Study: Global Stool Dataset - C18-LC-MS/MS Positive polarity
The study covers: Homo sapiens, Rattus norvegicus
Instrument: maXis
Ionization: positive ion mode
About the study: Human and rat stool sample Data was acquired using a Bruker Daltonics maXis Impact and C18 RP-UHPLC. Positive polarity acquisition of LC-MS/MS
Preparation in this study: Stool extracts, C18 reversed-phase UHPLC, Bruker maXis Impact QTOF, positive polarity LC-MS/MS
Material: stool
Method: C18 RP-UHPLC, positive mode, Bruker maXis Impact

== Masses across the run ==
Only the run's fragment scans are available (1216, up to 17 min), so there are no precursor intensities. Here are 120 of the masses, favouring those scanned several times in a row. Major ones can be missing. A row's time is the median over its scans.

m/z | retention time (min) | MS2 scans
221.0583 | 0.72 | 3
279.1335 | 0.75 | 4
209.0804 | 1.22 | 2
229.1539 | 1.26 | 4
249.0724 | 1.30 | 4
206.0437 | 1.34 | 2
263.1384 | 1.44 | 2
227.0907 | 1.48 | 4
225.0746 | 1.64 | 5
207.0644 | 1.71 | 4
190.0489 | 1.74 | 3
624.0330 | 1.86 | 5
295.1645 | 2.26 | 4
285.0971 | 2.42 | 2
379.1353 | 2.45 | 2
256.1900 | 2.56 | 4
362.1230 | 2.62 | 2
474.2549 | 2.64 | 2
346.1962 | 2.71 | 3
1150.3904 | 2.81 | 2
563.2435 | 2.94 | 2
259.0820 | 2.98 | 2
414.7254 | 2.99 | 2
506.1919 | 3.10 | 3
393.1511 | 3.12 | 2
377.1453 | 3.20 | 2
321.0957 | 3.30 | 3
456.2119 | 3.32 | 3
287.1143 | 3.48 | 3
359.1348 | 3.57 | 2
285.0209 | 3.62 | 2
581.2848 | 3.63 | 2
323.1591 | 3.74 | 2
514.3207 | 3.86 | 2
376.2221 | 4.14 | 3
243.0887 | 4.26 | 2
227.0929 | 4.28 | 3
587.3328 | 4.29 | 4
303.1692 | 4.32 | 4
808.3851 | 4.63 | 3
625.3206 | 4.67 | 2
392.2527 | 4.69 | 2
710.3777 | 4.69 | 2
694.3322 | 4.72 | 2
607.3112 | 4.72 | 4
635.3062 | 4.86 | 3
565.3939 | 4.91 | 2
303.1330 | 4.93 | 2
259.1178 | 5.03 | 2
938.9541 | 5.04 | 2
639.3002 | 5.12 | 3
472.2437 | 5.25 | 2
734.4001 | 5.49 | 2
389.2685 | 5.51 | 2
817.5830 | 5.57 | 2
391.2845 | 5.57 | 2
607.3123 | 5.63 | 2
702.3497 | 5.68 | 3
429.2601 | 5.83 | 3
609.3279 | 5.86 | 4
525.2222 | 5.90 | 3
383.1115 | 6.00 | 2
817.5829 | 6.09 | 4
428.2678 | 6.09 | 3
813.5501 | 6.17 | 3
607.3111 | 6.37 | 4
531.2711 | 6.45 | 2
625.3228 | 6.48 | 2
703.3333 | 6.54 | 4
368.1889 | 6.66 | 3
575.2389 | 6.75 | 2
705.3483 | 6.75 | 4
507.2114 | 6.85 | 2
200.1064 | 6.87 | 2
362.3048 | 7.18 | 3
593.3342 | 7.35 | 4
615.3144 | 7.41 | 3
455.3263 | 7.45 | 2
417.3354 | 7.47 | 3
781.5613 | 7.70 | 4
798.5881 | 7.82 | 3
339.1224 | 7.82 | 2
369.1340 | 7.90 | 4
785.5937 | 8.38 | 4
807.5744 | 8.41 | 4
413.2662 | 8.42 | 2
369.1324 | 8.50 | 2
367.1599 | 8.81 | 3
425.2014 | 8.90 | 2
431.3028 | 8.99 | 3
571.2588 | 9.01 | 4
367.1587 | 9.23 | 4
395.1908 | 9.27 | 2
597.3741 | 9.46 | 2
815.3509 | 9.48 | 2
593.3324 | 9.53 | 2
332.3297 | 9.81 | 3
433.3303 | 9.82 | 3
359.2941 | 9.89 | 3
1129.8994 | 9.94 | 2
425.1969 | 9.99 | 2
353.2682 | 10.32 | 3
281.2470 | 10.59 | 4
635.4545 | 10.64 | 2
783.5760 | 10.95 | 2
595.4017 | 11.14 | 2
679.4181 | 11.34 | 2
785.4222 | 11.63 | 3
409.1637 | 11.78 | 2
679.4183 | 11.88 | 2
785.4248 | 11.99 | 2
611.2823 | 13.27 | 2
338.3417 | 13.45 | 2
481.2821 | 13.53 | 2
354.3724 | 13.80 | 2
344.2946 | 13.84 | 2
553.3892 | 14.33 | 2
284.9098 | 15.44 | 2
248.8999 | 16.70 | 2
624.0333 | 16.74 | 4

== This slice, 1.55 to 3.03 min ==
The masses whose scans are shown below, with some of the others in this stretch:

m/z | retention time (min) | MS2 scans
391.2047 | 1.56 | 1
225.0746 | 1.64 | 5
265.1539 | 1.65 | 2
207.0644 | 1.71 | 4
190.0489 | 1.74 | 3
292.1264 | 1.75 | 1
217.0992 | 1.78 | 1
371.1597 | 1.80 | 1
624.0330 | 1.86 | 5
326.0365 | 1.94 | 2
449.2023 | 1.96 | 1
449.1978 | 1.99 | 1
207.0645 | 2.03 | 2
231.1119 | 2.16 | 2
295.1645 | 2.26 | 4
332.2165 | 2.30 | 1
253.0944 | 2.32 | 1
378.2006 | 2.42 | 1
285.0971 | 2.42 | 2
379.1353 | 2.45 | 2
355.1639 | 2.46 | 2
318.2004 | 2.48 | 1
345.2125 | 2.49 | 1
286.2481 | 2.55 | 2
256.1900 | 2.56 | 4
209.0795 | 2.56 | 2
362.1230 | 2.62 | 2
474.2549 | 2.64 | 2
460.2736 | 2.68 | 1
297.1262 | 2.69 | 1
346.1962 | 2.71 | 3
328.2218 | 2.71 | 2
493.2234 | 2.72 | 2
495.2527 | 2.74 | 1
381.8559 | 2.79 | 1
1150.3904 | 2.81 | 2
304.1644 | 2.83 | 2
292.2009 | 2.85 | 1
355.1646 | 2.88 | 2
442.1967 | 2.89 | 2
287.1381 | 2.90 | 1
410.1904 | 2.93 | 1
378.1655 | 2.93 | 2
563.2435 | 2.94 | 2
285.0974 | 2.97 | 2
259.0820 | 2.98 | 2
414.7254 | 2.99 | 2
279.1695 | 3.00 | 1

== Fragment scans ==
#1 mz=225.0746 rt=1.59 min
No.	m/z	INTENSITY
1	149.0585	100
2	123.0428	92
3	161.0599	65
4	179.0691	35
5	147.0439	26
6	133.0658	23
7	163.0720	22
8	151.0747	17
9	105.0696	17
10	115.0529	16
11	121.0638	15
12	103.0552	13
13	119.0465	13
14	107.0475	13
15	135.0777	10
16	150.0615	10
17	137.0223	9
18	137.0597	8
Ion C11H13O5+, likely [M+H]+ of C11H12O5; structure open.
Assigned peaks:
  179.0691 C10H11O3+ (CH2O2 lost)
  161.0599 C10H9O2+ (CH2O2 + H2O lost)
  151.0747 C9H11O2+ (C2H2O3 lost)
  149.0585 C9H9O2+ (C2H4O3 lost)
  147.0439 C9H7O2+ (C2H6O3 lost)
  137.0597 C8H9O2+ (C3H4O3 lost)
  137.0223 C7H5O3+ (C4H8O2 lost)
  123.0428 C7H7O2+ (C4H6O3 lost)
  121.0638 C8H9O+ (C3H4O4 lost)
  115.0529 C9H7+ (C2H6O5 lost)
  105.0696 C8H9+ (C3H4O5 lost)

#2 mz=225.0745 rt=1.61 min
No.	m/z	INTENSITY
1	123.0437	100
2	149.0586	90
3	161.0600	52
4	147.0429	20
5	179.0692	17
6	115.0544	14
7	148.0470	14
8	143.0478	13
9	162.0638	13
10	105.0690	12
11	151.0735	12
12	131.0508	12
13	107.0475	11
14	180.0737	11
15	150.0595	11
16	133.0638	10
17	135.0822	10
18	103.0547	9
Ion C11H13O5+, likely [M+H]+ of C11H12O5; structure open.
Assigned peaks:
  179.0692 C10H11O3+ (CH2O2 lost)
  149.0586 C9H9O2+ (C2H4O3 lost)
  147.0429 C9H7O2+ (C2H6O3 lost)
  143.0478 C10H7O+
  133.0638 C9H9O+ (C2H4O4 lost)
  123.0437 C7H7O2+ (C4H6O3 lost)
  115.0544 C9H7+ (C2H6O5 lost)
  105.0690 C8H9+ (C3H4O5 lost)
  103.0547 C8H7+ (C3H6O5 lost)

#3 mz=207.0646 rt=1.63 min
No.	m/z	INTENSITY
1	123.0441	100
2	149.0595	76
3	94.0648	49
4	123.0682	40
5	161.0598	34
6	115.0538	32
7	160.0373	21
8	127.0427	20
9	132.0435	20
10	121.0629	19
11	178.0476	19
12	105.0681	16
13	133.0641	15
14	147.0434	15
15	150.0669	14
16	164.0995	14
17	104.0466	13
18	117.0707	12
Ion formula C11H11O4+; adduct and structure open.

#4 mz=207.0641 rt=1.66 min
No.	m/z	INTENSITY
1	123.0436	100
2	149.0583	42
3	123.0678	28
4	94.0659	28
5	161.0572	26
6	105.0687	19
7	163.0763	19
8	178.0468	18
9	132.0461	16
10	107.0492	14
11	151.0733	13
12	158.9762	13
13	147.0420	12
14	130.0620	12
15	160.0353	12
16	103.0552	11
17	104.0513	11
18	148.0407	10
Ion formula C11H11O4+; adduct and structure open. This scan alone may not settle the call.

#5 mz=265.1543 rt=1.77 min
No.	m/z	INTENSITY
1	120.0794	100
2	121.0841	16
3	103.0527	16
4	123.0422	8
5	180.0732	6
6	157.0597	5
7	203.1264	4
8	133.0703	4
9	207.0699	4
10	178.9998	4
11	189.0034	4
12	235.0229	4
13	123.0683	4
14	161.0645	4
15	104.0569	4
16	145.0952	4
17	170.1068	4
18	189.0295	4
Ion C14H21N2O3+, likely [M+H]+ of C14H20N2O3; structure open. Class: Carboxylic acids and derivatives.
Assigned peaks:
  157.0597 C6H9N2O3+ (C8H12 lost)
  120.0794 C8H10N+ (C6H11NO3 lost)
Ranked candidates for C14H20N2O3 [M+H]+:
  Phenylalanylvaline, CC(C)C(NC(=O)C(N)Cc1ccccc1)C(=O)O, p=22%
  none of these, p=78%

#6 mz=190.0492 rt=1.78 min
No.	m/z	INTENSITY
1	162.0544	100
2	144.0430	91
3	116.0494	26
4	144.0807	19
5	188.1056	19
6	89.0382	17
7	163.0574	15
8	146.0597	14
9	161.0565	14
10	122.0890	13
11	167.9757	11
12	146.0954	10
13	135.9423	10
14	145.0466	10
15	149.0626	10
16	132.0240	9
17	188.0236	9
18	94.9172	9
Ion formula C10H8NO3+; adduct and structure open.
Assigned peaks:
  162.0544 C9H8NO2+ (CO lost)
  146.0597 C9H8NO+ (CO2 lost)
  144.0430 C9H6NO+ (CH2O2 lost)
  116.0494 C8H6N+ (C2H2O3 lost)
  89.0382 C7H5+ (C3H3NO3 lost)
Ranked candidates for C10H7NO3 [M+H]+:
  Kynurenic acid, O=C(O)c1cc(=O)c2ccccc2[nH]1, p=28%
  1-oxo-1,2-dihydroisoquinoline-3-carboxylic acid, O=C(O)c1cc2ccccc2c(O)n1, p=4%
  none of these, p=68%

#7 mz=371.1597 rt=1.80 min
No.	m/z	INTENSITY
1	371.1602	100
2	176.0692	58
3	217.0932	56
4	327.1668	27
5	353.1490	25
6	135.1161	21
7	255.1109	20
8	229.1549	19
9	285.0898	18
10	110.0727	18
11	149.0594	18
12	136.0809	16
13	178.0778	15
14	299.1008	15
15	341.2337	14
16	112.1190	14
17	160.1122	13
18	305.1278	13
Best ion formula, uncertain: C20H23N2O5+.
Assigned peaks:
  371.1602 C20H23N2O5+ precursor
  353.1490 C20H21N2O4+ (H2O lost)
  305.1278 C19H17N2O2+
  299.1008 C16H15N2O4+ (C4H8O lost)
  255.1109 C15H15N2O2+ (C5H8O3 lost)
  178.0778 C14H10+•
  176.0692 C10H10NO2+ (C10H13NO3 lost)
  160.1122 C11H14N+
  149.0594 C9H9O2+
  135.1161 C10H15+

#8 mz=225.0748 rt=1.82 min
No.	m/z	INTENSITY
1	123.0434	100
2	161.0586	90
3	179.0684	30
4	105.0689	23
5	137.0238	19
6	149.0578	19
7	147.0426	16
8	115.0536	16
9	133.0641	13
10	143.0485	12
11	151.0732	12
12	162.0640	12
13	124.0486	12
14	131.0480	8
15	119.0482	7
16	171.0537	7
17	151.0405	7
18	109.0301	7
Ion C11H13O5+, likely [M+H]+ of C11H12O5; structure open.
Assigned peaks:
  161.0586 C10H9O2+ (CH2O2 + H2O lost)
  147.0426 C9H7O2+ (C2H6O3 lost)
  143.0485 C10H7O+
  133.0641 C9H9O+ (C2H4O4 lost)
  131.0480 C9H7O+ (C2H6O4 lost)
  123.0434 C7H7O2+ (C4H6O3 lost)
  119.0482 C8H7O+ (C3H6O4 lost)
  115.0536 C9H7+ (C2H6O5 lost)
  105.0689 C8H9+ (C3H4O5 lost)

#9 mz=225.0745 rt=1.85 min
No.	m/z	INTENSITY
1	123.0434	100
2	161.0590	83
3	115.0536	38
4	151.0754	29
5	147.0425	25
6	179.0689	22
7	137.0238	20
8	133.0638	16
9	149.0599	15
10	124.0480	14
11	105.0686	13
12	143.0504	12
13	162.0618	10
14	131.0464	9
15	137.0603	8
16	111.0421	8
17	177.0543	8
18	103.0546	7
Ion C11H13O5+, likely [M+H]+ of C11H12O5; structure open.
Assigned peaks:
  179.0689 C10H11O3+ (CH2O2 lost)
  177.0543 C10H9O3+ (CH4O2 lost)
  161.0590 C10H9O2+ (CH2O2 + H2O lost)
  151.0754 C9H11O2+ (C2H2O3 lost)
  149.0599 C9H9O2+ (C2H4O3 lost)
  147.0425 C9H7O2+ (C2H6O3 lost)
  133.0638 C9H9O+ (C2H4O4 lost)
  123.0434 C7H7O2+ (C4H6O3 lost)
  115.0536 C9H7+ (C2H6O5 lost)
  105.0686 C8H9+ (C3H4O5 lost)
  103.0546 C8H7+ (C3H6O5 lost)

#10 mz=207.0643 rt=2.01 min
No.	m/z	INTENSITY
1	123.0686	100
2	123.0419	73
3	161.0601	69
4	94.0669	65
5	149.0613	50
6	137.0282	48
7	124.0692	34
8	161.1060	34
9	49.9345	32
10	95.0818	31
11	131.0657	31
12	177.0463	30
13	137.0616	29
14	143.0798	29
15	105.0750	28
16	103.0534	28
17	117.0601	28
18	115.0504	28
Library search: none. No confident formula. Fragments with one fitting formula: 103.0534 C8H7+.

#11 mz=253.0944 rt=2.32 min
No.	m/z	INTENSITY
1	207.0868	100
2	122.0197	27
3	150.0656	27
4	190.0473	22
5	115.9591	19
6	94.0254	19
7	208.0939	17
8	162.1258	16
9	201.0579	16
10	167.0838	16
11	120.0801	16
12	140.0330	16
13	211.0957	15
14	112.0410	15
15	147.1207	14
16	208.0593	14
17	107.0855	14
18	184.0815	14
Ion formula C13H14N2NaO2+; adduct and structure open. This ion alone may not settle the call.

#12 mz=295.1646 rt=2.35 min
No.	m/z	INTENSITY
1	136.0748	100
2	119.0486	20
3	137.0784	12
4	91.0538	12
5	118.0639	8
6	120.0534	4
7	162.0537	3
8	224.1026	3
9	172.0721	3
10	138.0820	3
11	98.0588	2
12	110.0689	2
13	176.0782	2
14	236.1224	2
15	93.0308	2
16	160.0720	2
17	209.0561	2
Tentative: H-Tyr-Leu-OH (C15H22N2O4, [M+H]+), CC(C)CC(NC(=O)C(N)Cc1ccc(O)cc1)C(=O)O, or a close isomer. Ambiguous: H-Tyr-Ile-OH (CCC(C)C(NC(=O)C(N)Cc1ccc(O)cc1)C(=O)O) fits too.
Assigned peaks:
  136.0748 C8H10NO+ (C7H13NO3 lost)
  119.0486 C8H7O+ (C7H16N2O3 lost)
  91.0538 C7H7+

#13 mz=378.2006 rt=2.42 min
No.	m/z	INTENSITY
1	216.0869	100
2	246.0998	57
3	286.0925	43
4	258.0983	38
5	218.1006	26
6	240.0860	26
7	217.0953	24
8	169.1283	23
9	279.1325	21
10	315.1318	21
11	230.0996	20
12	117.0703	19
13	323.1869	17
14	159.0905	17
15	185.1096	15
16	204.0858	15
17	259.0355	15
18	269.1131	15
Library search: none. No confident formula. Fragments with one fitting formula: 159.0905 C10H11N2+. Commonly read as 159.0905 (tryptophan immonium), though other structures fit.

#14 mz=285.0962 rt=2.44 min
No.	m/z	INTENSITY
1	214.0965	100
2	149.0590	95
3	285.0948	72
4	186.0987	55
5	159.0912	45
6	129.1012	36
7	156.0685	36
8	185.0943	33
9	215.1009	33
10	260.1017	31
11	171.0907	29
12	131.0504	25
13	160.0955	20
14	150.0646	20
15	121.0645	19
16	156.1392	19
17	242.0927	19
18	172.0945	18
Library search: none. No confident formula. Fragments with one fitting formula: 171.0907 C11H11N2+, 159.0912 C10H11N2+, 121.0645 C8H9O+. Commonly read as 159.0912 (tryptophan immonium), though other structures fit.

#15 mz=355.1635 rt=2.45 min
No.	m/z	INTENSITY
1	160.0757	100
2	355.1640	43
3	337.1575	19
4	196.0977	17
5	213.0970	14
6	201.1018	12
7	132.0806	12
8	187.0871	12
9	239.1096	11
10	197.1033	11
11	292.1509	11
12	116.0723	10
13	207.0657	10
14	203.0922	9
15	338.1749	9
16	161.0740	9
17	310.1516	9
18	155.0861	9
Best ion formula, uncertain: C20H23N2O4+. This scan alone may not settle the call.
Assigned peaks:
  355.1640 C20H23N2O4+ precursor
  201.1018 C12H13N2O+ (C8H10O3 lost)
  197.1033 C10H15NO3+•
  196.0977 C13H12N2+•
  160.0757 C10H10NO+ (C10H13NO3 lost)
  132.0806 C9H10N+

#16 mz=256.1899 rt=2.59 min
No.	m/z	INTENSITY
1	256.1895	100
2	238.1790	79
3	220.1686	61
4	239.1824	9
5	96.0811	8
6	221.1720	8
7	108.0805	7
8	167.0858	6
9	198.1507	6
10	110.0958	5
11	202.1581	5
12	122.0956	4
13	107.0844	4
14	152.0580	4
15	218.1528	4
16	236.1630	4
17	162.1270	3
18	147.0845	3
Ion C14H26NO3+, likely [M+H]+ of C14H25NO3; structure open.
Assigned peaks:
  256.1895 C14H26NO3+ precursor
  238.1790 C14H24NO2+ (H2O lost)
  220.1686 C14H22NO+ (2 H2O lost)
  202.1581 C14H20N+ (3 H2O lost)
  162.1270 C11H16N+
  122.0956 C8H12N+ (C6H14O3 lost)
  110.0958 C7H12N+ (C7H14O3 lost)
  108.0805 C7H10N+ (C7H16O3 lost)
  107.0844 C8H11+ (C6H15NO3 lost)
  96.0811 C6H10N+ (C8H16O3 lost)

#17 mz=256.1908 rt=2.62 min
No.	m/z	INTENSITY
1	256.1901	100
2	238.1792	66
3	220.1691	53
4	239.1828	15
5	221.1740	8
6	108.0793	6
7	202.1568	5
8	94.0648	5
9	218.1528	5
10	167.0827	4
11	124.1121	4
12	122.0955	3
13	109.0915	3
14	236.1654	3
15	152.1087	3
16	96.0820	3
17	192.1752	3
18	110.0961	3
Ion C14H26NO3+, likely [M+H]+ of C14H25NO3; structure open.
Assigned peaks:
  256.1901 C14H26NO3+ precursor
  238.1792 C14H24NO2+ (H2O lost)
  220.1691 C14H22NO+ (2 H2O lost)
  124.1121 C8H14N+ (C6H12O3 lost)
  122.0955 C8H12N+ (C6H14O3 lost)
  110.0961 C7H12N+ (C7H14O3 lost)
  94.0648 C6H8N+ (C8H18O3 lost)

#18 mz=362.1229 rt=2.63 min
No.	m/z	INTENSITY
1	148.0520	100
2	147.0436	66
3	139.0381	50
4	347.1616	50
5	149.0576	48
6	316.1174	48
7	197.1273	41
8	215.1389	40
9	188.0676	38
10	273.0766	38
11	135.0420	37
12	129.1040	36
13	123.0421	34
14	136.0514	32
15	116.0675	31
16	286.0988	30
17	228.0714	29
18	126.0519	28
Ion formula C18H20NO7+; adduct and structure open.

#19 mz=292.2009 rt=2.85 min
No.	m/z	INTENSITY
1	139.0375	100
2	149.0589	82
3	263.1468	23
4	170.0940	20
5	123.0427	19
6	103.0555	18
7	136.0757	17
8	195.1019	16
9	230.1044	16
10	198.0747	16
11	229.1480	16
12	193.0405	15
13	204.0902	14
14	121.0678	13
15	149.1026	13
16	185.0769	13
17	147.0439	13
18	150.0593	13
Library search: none. No confident formula. Fragments with one fitting formula: 136.0757 C8H10NO+. Commonly read as 136.0757 (tyrosine immonium), though other structures fit.

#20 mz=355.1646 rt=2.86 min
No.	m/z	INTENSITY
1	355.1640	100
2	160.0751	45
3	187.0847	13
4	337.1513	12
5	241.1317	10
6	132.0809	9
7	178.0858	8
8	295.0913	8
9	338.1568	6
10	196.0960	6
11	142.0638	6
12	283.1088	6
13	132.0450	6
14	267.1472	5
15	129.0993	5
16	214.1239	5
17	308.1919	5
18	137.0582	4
Ion formula C20H23N2O4+; adduct and structure open.
Assigned peaks:
  355.1640 C20H23N2O4+ precursor
  267.1472 C17H19N2O+ (C3H4O3 lost)
  241.1317 C15H17N2O+ (C5H6O3 lost)
  196.0960 C10H14NO3+ (C10H9NO lost)
  178.0858 C10H12NO2+ (C10H11NO2 lost)
  160.0751 C10H10NO+ (C10H13NO3 lost)
  142.0638 C10H8N+
  137.0582 C8H9O2+
  132.0809 C9H10N+

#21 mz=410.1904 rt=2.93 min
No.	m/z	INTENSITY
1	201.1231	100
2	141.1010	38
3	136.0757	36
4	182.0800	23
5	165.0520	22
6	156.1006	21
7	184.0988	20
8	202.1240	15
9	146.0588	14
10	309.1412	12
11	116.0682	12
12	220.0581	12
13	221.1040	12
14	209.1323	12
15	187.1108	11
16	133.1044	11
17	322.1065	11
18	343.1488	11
Best ion formula, uncertain: C19H28N3O7+.
Assigned peaks:
  343.1488 C15H23N2O7+ (C4H5N lost)
  221.1040 C12H15NO3+•
  209.1323 C16H17+
  201.1231 C9H17N2O3+
  187.1108 C13H15O+
  184.0988 C12H12N2+•
  182.0800 C9H12NO3+
  165.0520 C7H7N3O2+•
  156.1006 C8H14NO2+
  146.0588 C9H8NO+
  141.1010 C7H13N2O+
  136.0757 C8H10NO+
Ranked candidates for C19H27N3O7 [M+H]+:
  Asp-Leu-Tyr, CC(C)CC(NC(=O)C(N)CC(=O)O)C(=O)NC(Cc1ccc(O)cc1)C(=O)O, p=9%
  Leu-Asp-Tyr, CC(C)CC(N)C(=O)NC(CC(=O)O)C(=O)NC(Cc1ccc(O)cc1)C(=O)O, p=5%
  Asp-Ile-Tyr, CCC(C)C(NC(=O)C(N)CC(=O)O)C(=O)NC(Cc1ccc(O)cc1)C(=O)O, p=5%
  Ile-Asp-Tyr, CCC(C)C(N)C(=O)NC(CC(=O)O)C(=O)NC(Cc1ccc(O)cc1)C(=O)O, p=4%
  none of these, p=77%

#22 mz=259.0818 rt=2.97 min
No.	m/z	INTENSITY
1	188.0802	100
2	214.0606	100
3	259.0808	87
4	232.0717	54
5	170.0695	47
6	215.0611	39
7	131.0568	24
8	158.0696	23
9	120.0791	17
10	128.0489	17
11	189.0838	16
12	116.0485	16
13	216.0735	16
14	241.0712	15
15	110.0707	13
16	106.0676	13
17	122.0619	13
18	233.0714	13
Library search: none. Ranked ion formulas (unconfirmed): C12H11N4O3+, score 0.87. Top candidate: [M+H]+ of C12H10N4O3. Under C12H11N4O3+: peaks explained: 241.0712 C12H9N4O2+, 232.0717 C11H10N3O3+, 214.0606 C11H8N3O2+, 188.0802 C10H10N3O+, 170.0695 C10H8N3+, 158.0696 C9H8N3+, 128.0489 C9H6N+, 116.0485 C8H6N+. Precursor loses H2O to 241.0712, CH3NO to 214.0606.

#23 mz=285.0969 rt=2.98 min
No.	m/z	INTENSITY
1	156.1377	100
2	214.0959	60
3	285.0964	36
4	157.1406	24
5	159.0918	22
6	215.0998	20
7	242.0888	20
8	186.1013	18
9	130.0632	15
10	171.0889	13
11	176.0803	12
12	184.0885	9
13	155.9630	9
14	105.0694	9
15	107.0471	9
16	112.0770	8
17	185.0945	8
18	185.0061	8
Best ion formula, uncertain: C14H13N4O3+. This scan alone may not settle the call.

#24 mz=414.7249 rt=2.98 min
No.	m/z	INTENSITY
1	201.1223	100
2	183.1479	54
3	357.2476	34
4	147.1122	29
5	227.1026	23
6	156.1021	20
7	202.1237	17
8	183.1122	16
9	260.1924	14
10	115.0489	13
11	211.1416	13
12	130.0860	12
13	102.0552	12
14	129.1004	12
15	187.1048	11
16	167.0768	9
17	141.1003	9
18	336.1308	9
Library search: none. No confident formula. Fragments with one fitting formula: 147.1122 C6H15N2O2+, 130.0860 C6H12NO2+, 115.0489 C4H7N2O2+, 102.0552 C4H8NO2+.

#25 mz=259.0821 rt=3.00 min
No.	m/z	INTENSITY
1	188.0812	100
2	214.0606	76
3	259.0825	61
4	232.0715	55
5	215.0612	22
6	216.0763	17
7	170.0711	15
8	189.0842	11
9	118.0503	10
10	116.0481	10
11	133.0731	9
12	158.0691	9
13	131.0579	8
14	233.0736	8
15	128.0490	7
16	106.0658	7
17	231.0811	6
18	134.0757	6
Ion C12H11N4O3+, likely [M+H]+ of C12H10N4O3; structure open. Class: Pteridines and derivatives.
Assigned peaks:
  259.0825 C12H11N4O3+ precursor
  232.0715 C11H10N3O3+ (HCN lost)
  216.0763 C11H10N3O2+ (HNCO lost)
  214.0606 C11H8N3O2+ (CH3NO lost)
  188.0812 C10H10N3O+ (C2HNO2 lost)
  170.0711 C10H8N3+ (C2H3NO3 lost)
  128.0490 C9H6N+ (C3H5N3O3 lost)
  116.0481 C8H6N+ (C4H5N3O3 lost)
Ranked candidates for C12H10N4O3 [M+H]+:
  11-hydroxylumichrome, Cc1cc2nc3[nH]c(=O)[nH]c(=O)c3nc2cc1CO, p=30%
  8-(hydroxymethyl)-7-methyl-1H-benzo[g]pteridine-2,4-dione, Cc1cc2nc3c(=O)[nH]c(=O)nc-3[nH]c2cc1CO (in silico), p=6%
  none of these, p=64%

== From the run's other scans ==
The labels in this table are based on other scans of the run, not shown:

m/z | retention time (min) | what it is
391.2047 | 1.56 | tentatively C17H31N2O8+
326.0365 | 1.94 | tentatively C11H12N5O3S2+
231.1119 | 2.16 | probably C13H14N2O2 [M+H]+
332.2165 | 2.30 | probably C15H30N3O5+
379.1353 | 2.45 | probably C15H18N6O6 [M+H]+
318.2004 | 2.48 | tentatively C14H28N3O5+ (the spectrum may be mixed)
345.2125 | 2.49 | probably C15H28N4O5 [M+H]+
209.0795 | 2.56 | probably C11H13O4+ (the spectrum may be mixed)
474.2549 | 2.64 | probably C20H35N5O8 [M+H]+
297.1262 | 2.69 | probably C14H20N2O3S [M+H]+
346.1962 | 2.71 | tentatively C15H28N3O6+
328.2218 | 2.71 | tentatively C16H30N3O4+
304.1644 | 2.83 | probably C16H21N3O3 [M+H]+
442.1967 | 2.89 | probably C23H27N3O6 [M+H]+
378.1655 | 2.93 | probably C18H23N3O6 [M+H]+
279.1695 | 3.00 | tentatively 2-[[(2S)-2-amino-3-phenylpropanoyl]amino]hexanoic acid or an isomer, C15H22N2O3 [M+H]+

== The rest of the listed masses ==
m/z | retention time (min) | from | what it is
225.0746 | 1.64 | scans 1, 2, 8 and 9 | probably C11H12O5 [M+H]+
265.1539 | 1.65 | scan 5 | probably C14H20N2O3 [M+H]+
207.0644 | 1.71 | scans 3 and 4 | probably C11H11O4+
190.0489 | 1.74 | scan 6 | C10H8NO3+
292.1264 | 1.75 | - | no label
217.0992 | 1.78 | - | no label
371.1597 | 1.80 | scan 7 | tentatively C20H23N2O5+
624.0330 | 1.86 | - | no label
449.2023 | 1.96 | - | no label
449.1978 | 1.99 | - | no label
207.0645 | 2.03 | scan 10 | no label
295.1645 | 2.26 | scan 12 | tentatively H-Tyr-Leu-OH or an isomer, C15H22N2O4 [M+H]+
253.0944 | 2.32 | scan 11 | probably C13H14N2NaO2+
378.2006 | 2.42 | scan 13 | no label
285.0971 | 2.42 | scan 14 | no label
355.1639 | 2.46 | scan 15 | tentatively C20H23N2O4+
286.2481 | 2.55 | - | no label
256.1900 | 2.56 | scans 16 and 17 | probably C14H25NO3 [M+H]+
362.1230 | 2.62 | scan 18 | probably C18H20NO7+
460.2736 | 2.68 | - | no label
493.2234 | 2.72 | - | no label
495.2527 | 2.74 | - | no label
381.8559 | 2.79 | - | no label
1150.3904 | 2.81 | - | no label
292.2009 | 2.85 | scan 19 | no label
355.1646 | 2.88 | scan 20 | C20H23N2O4+
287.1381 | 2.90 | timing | probably [M+H-NH3]+ of the molecule that gives 304.1644 (C16H21N3O3)
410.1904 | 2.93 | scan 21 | tentatively C19H28N3O7+
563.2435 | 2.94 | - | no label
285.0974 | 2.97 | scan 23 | tentatively C14H13N4O3+
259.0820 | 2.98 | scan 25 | probably C12H10N4O3 [M+H]+
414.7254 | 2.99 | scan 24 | no label

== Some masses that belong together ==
- At 2.83 min, 2 masses probably come from one molecule, C16H21N3O3: 304.1644 [M+H]+ and 287.1381 [M+H-NH3]+.